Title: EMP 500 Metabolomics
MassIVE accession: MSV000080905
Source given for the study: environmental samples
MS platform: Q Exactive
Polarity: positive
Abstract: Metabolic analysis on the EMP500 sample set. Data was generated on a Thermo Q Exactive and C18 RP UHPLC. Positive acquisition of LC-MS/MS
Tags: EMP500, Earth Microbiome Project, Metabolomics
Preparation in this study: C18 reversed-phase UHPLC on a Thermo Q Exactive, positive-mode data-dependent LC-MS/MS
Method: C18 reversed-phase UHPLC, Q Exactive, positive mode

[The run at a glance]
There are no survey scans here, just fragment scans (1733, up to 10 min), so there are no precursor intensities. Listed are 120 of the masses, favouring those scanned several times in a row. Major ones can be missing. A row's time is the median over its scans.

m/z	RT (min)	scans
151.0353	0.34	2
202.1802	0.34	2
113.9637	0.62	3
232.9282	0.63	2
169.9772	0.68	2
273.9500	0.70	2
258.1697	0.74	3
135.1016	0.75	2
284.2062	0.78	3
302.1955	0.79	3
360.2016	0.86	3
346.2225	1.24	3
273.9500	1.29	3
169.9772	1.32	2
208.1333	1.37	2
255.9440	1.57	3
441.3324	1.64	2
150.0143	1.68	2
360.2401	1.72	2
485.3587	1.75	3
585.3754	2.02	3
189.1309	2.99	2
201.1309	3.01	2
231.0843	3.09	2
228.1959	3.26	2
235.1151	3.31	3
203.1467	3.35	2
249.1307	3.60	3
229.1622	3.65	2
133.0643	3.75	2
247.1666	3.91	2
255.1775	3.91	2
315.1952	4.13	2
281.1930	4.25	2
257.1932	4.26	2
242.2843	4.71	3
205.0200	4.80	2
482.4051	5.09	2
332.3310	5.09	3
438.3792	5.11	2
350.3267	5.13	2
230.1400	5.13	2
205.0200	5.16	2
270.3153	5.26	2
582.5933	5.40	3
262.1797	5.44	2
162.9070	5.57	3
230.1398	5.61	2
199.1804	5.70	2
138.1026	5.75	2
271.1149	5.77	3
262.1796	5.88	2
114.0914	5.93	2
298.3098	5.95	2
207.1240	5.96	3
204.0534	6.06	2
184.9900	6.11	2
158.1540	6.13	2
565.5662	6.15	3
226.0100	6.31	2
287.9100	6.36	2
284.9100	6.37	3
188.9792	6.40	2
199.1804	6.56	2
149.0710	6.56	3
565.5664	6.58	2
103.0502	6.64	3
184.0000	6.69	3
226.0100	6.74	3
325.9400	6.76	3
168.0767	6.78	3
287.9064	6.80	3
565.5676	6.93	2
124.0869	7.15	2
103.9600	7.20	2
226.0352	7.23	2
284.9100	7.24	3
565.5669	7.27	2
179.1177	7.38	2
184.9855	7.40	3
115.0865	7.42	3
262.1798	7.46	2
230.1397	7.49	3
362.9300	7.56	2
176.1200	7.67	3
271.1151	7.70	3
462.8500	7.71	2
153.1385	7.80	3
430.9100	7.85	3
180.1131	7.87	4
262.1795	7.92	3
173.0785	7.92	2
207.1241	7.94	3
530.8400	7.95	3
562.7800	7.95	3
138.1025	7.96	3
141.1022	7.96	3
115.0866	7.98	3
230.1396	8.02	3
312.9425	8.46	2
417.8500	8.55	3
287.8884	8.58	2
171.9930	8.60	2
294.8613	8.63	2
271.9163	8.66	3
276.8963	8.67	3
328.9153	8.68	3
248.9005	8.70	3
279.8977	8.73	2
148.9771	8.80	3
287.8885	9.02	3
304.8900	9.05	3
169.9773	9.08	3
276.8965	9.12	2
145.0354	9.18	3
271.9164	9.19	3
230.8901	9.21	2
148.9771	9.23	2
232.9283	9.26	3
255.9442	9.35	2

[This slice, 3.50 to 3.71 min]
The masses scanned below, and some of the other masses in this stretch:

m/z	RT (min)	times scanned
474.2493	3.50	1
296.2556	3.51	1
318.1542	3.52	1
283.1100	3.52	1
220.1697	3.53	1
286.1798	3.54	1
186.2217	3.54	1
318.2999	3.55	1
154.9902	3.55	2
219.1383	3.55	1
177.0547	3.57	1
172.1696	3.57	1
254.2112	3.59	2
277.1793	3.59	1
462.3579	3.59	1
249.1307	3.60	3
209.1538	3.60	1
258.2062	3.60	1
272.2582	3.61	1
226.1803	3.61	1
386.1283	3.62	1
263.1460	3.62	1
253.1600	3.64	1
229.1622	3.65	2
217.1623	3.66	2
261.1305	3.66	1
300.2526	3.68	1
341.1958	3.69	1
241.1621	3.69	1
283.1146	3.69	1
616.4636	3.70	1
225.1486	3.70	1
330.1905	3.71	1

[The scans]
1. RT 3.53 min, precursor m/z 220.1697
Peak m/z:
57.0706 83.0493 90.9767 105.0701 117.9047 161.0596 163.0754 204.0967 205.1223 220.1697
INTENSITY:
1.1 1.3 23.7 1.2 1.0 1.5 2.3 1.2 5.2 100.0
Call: Ion formula C14H22NO+; adduct and structure open. A better scan would help confirm this.

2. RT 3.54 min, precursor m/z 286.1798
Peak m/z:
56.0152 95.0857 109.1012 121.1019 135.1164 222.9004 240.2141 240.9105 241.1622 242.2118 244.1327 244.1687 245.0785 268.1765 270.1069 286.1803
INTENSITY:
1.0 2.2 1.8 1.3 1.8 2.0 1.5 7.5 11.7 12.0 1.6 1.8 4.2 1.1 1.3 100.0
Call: Tentative composition C18H24NO2+. A better scan would help confirm this.

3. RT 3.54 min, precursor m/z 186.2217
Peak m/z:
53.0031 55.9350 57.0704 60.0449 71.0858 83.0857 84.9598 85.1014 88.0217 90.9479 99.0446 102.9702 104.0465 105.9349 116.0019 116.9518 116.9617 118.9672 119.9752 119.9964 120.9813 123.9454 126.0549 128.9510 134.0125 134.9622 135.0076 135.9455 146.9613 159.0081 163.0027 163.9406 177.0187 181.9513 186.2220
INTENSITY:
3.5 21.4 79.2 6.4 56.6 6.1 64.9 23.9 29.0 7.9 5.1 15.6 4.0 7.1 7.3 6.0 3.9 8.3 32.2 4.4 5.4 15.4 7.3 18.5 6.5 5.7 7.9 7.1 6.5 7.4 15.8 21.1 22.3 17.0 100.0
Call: Ion formula C12H28N+; adduct and structure open.

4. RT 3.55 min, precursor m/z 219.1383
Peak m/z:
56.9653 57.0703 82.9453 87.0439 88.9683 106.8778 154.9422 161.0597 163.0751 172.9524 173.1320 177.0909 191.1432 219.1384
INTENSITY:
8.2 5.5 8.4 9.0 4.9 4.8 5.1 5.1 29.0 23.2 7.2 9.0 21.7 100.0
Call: Tentative composition C14H19O2+. (p = 0.86).
Assigned peaks: 219.1384 = C14H19O2+ precursor | 191.1432 = C13H19O+ | 177.0909 = C11H13O2+ | 173.1320 = C13H17+ | 163.0751 = C10H11O2+ | 161.0597 = C10H9O2+ | 87.0439 = C4H7O2+ | 57.0703 = C4H9+

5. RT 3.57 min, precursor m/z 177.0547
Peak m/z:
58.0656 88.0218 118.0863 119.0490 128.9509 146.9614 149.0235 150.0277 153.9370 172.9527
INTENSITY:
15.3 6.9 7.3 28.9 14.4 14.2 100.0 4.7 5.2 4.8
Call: Tentative composition C10H9O3+. May be an in-source fragment. (p = 0.85).
Assigned peaks: 149.0235 = C8H5O3+ | 119.0490 = C8H7O+

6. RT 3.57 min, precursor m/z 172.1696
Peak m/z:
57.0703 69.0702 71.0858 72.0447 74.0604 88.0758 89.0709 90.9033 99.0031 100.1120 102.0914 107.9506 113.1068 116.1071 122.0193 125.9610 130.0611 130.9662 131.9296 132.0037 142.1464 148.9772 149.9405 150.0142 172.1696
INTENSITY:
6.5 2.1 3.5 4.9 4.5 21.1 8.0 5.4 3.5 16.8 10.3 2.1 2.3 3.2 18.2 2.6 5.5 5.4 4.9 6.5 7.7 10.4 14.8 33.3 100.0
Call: Likely formula C10H21NO ([M+H]+, ion C10H22NO+).

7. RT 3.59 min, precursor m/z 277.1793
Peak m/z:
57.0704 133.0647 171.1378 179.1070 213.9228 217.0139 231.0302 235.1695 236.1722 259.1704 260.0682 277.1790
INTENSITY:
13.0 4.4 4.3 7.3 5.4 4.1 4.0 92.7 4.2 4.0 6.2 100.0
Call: Likely formula C17H24O3 ([M+H]+, ion C17H25O3+). (p = 0.78).
Assigned peaks: 277.1790 = C17H25O3+ precursor | 259.1704 = C17H23O2+ | 235.1695 = C15H23O2+ | 179.1070 = C11H15O2+ | 171.1378 = C10H19O2+ | 133.0647 = C9H9O+ | 57.0704 = C4H9+
Structure candidates for C17H24O3 [M+H]+, most likely first: 0.20 (2,6-ditert-butyl-4-formylphenyl) acetate, CC(=O)Oc1c(C(C)(C)C)cc(C=O)cc1C(C)(C)C | 0.05 (2,4-ditert-butyl-6-formylphenyl) acetate, CC(=O)Oc1c(C=O)cc(C(C)(C)C)cc1C(C)(C)C | 0.03 (3,6-ditert-butyl-2-formylphenyl) acetate, CC(=O)Oc1c(C(C)(C)C)ccc(C(C)(C)C)c1C=O | 0.03 CC(=O)OC=C1C=C(C(C)(C)C)C(=O)C(C(C)(C)C)=C1 | 0.69 other

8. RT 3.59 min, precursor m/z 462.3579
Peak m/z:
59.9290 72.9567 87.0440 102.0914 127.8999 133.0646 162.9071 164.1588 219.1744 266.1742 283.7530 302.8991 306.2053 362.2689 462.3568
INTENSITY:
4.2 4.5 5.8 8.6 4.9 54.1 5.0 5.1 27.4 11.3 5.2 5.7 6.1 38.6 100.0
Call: Tentative composition C28H48NO4+. (p = 0.78).
Assigned peaks: 462.3568 = C28H48NO4+ precursor | 362.2689 = C22H36NO3+ | 306.2053 = C18H28NO3+ | 266.1742 = C15H24NO3+ | 219.1744 = C15H23O+ | 133.0646 = C9H9O+ | 102.0914 = C5H12NO+ | 87.0440 = C4H7O2+
Structure candidates for C28H47NO4 [M+H]+, most likely first: 0.10 CC(C)(C)c1cc(CCC(=O)OCCN2C(C)(C)CC(O)CC2(C)C)cc(C(C)(C)C)c1O (in silico) | 0.10 CCCCc1cc(CCC(=O)OCCN2C(C)(C)CC(O)CC2(C)C)cc(CCCC)c1O | 0.05 CC(C)(C)c1cc(CCC(=O)OC2CC(C)(C)N(CCO)C(C)(C)C2)cc(C(C)(C)C)c1O | 0.75 other

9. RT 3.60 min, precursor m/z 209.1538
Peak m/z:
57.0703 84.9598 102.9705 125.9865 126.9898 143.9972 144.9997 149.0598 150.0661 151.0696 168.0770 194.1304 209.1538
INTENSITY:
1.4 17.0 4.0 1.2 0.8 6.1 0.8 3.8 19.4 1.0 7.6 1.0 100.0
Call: Ion formula C13H21O2+; adduct and structure open. A better scan would help confirm this.

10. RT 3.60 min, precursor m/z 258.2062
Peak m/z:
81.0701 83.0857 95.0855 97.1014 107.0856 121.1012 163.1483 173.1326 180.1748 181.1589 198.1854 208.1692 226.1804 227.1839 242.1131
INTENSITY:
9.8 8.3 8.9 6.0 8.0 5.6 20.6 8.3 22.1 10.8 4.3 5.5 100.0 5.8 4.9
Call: Likely formula C14H27NO3 ([M+H]+, ion C14H28NO3+). (p = 0.99). Class: Fatty Acyls.
Assigned peaks: 226.1804 = C13H24NO2+ | 208.1692 = C13H22NO+ | 198.1854 = C12H24NO+ | 181.1589 = C12H21O+ | 180.1748 = C12H22N+ | 173.1326 = C13H17+ | 163.1483 = C12H19+ | 121.1012 = C9H13+ | 107.0856 = C8H11+ | 97.1014 = C7H13+ | 95.0855 = C7H11+ | 83.0857 = C6H11+ | 81.0701 = C6H9+
Structure candidates for C14H27NO3 [M+H]+, most likely first: 0.09 COC(=O)CCCCCCCCCCCC(N)=O (in silico) | 0.03 14-amino-14-oxotetradecanoic acid, NC(=O)CCCCCCCCCCCCC(=O)O (in silico) | 0.88 other

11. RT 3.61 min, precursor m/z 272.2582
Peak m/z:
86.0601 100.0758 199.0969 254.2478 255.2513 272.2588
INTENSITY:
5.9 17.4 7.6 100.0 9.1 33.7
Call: Likely formula C16H33NO2 ([M+H]+, ion C16H34NO2+). (p = 0.81).
Assigned peaks: 272.2588 = C16H34NO2+ precursor | 254.2478 = C16H32NO+ | 100.0758 = C5H10NO+ | 86.0601 = C4H8NO+
Structure candidates for C16H33NO2 [M+H]+, most likely first: 0.11 CCCCCCCCCCCCN1CCOC(O)C1 (in silico) | 0.89 other

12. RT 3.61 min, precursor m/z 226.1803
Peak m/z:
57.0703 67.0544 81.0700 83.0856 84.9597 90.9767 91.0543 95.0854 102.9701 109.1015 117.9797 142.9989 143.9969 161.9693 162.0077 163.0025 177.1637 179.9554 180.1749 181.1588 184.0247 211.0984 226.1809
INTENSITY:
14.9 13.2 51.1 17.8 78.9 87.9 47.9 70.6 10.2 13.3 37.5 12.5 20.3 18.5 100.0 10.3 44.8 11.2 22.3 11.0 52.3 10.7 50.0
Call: Ion formula C13H24NO2+; adduct and structure open. A better scan would help confirm this.

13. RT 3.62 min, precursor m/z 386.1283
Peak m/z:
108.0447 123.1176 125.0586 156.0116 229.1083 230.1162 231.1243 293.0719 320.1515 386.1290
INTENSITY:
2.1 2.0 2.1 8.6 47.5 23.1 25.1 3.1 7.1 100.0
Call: Likely formula C18H19N5O3S ([M+H]+, ion C18H20N5O3S+). (p = 0.99). Class: Benzene and substituted derivatives.
Assigned peaks: 386.1290 = C18H20N5O3S+ precursor | 320.1515 = C18H18N5O+ | 293.0719 = C12H13N4O3S+ | 231.1243 = C12H15N4O+ | 230.1162 = C12H14N4O+• | 229.1083 = C12H13N4O+ | 156.0116 = C6H6NO2S+ | 123.1176 = C9H15+ | 108.0447 = C6H6NO+
Structure candidates for C18H19N5O3S [M+H]+, most likely first: 0.11 Nc1ccc(S(=O)(=O)Nc2nc3ccccc3nc2N2CCOCC2)cc1 | 0.89 other

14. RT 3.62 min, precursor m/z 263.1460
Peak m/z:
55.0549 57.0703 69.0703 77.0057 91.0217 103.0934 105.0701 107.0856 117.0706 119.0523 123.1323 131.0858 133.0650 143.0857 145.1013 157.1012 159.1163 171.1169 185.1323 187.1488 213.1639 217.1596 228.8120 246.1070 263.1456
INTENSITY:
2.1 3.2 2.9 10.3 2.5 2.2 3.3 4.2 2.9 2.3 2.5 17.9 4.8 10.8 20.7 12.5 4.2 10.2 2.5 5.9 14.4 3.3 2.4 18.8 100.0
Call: Ranked ion formulas (unconfirmed): C16H23OS+, score 0.74. If C16H23OS+: peaks explained: 217.1596 C15H21O+, 213.1639 C16H21+, 187.1488 C14H19+, 185.1323 C14H17+, 171.1169 C13H15+, 159.1163 C12H15+, 157.1012 C12H13+, 145.1013 C11H13+, 143.0857 C11H11+, 133.0650 C9H9O+, 131.0858 C10H11+, 119.0523 C5H11OS+, 117.0706 C9H9+, 107.0856 C8H11+, 105.0701 C8H9+, 91.0217 C3H7OS+, 77.0057 C2H5OS+, 69.0703 C5H9+, 57.0703 C4H9+, 55.0549 C4H7+. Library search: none.

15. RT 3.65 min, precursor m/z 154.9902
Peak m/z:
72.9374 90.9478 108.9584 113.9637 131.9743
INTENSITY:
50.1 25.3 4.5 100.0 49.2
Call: Reads as inorganic or metal-containing ion. (p = 0.80)

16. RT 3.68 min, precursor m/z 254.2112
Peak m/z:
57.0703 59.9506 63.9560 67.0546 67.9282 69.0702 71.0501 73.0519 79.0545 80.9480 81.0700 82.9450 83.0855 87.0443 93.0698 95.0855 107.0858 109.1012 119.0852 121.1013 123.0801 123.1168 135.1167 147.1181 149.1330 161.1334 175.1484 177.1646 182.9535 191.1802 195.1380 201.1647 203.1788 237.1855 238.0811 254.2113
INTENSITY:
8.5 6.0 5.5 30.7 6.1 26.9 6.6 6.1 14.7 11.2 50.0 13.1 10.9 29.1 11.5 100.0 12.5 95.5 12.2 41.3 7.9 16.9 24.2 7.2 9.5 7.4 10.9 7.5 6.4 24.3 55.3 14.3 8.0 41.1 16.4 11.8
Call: Ion formula C15H28NO2+; adduct and structure open. (p = 1.00).
Assigned peaks: 254.2113 = C15H28NO2+ precursor | 237.1855 = C15H25O2+ | 201.1647 = C15H21+ | 195.1380 = C12H19O2+ | 191.1802 = C14H23+ | 177.1646 = C13H21+ | 175.1484 = C13H19+ | 161.1334 = C12H17+ | 149.1330 = C11H17+ | 135.1167 = C10H15+ | 123.1168 = C9H15+ | 123.0801 = C8H11O+ | 121.1013 = C9H13+ | 119.0852 = C9H11+ | 109.1012 = C8H13+ | 107.0858 = C8H11+ | 95.0855 = C7H11+ | 93.0698 = C7H9+ | 87.0443 = C4H7O2+ | 83.0855 = C6H11+ | 81.0700 = C6H9+ | 79.0545 = C6H7+ | 71.0501 = C4H7O+ | 69.0702 = C5H9+ | 67.0546 = C5H7+ | 57.0703 = C4H9+

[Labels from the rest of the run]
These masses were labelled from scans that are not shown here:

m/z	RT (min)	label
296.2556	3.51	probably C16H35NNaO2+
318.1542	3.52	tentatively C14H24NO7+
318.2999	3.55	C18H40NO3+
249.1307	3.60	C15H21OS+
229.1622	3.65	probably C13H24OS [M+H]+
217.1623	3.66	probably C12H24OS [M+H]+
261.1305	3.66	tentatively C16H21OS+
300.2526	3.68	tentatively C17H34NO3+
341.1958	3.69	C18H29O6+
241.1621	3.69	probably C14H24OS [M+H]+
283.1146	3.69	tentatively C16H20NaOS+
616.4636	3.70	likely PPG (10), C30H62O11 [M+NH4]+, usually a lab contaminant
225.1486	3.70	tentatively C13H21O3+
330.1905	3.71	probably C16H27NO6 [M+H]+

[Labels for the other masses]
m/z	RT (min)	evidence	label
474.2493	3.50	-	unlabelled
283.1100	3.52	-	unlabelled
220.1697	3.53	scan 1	probably C14H22NO+
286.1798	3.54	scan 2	tentatively C18H24NO2+
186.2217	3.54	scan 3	probably C12H28N+
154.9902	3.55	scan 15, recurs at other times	probably an inorganic or metal-containing ion (perhaps background, or a peak's tail)
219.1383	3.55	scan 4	tentatively C14H19O2+
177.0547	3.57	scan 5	tentatively C10H9O3+
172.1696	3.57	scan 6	probably C10H21NO [M+H]+
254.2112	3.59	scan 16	C15H28NO2+
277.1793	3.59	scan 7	probably C17H24O3 [M+H]+
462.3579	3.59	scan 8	tentatively C28H48NO4+
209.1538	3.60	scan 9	probably C13H21O2+
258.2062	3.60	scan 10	probably C14H27NO3 [M+H]+
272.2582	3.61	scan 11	probably C16H33NO2 [M+H]+
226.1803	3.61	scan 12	probably C13H24NO2+
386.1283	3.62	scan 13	probably C18H19N5O3S [M+H]+
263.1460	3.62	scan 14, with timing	probably [M+Na]+ of the molecule that gives 241.1621 (C14H24OS)
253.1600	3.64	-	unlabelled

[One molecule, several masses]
- At 3.69 min, 2 masses probably come from one molecule, C14H24OS: 241.1621 [M+H]+ and 263.1460 [M+Na]+.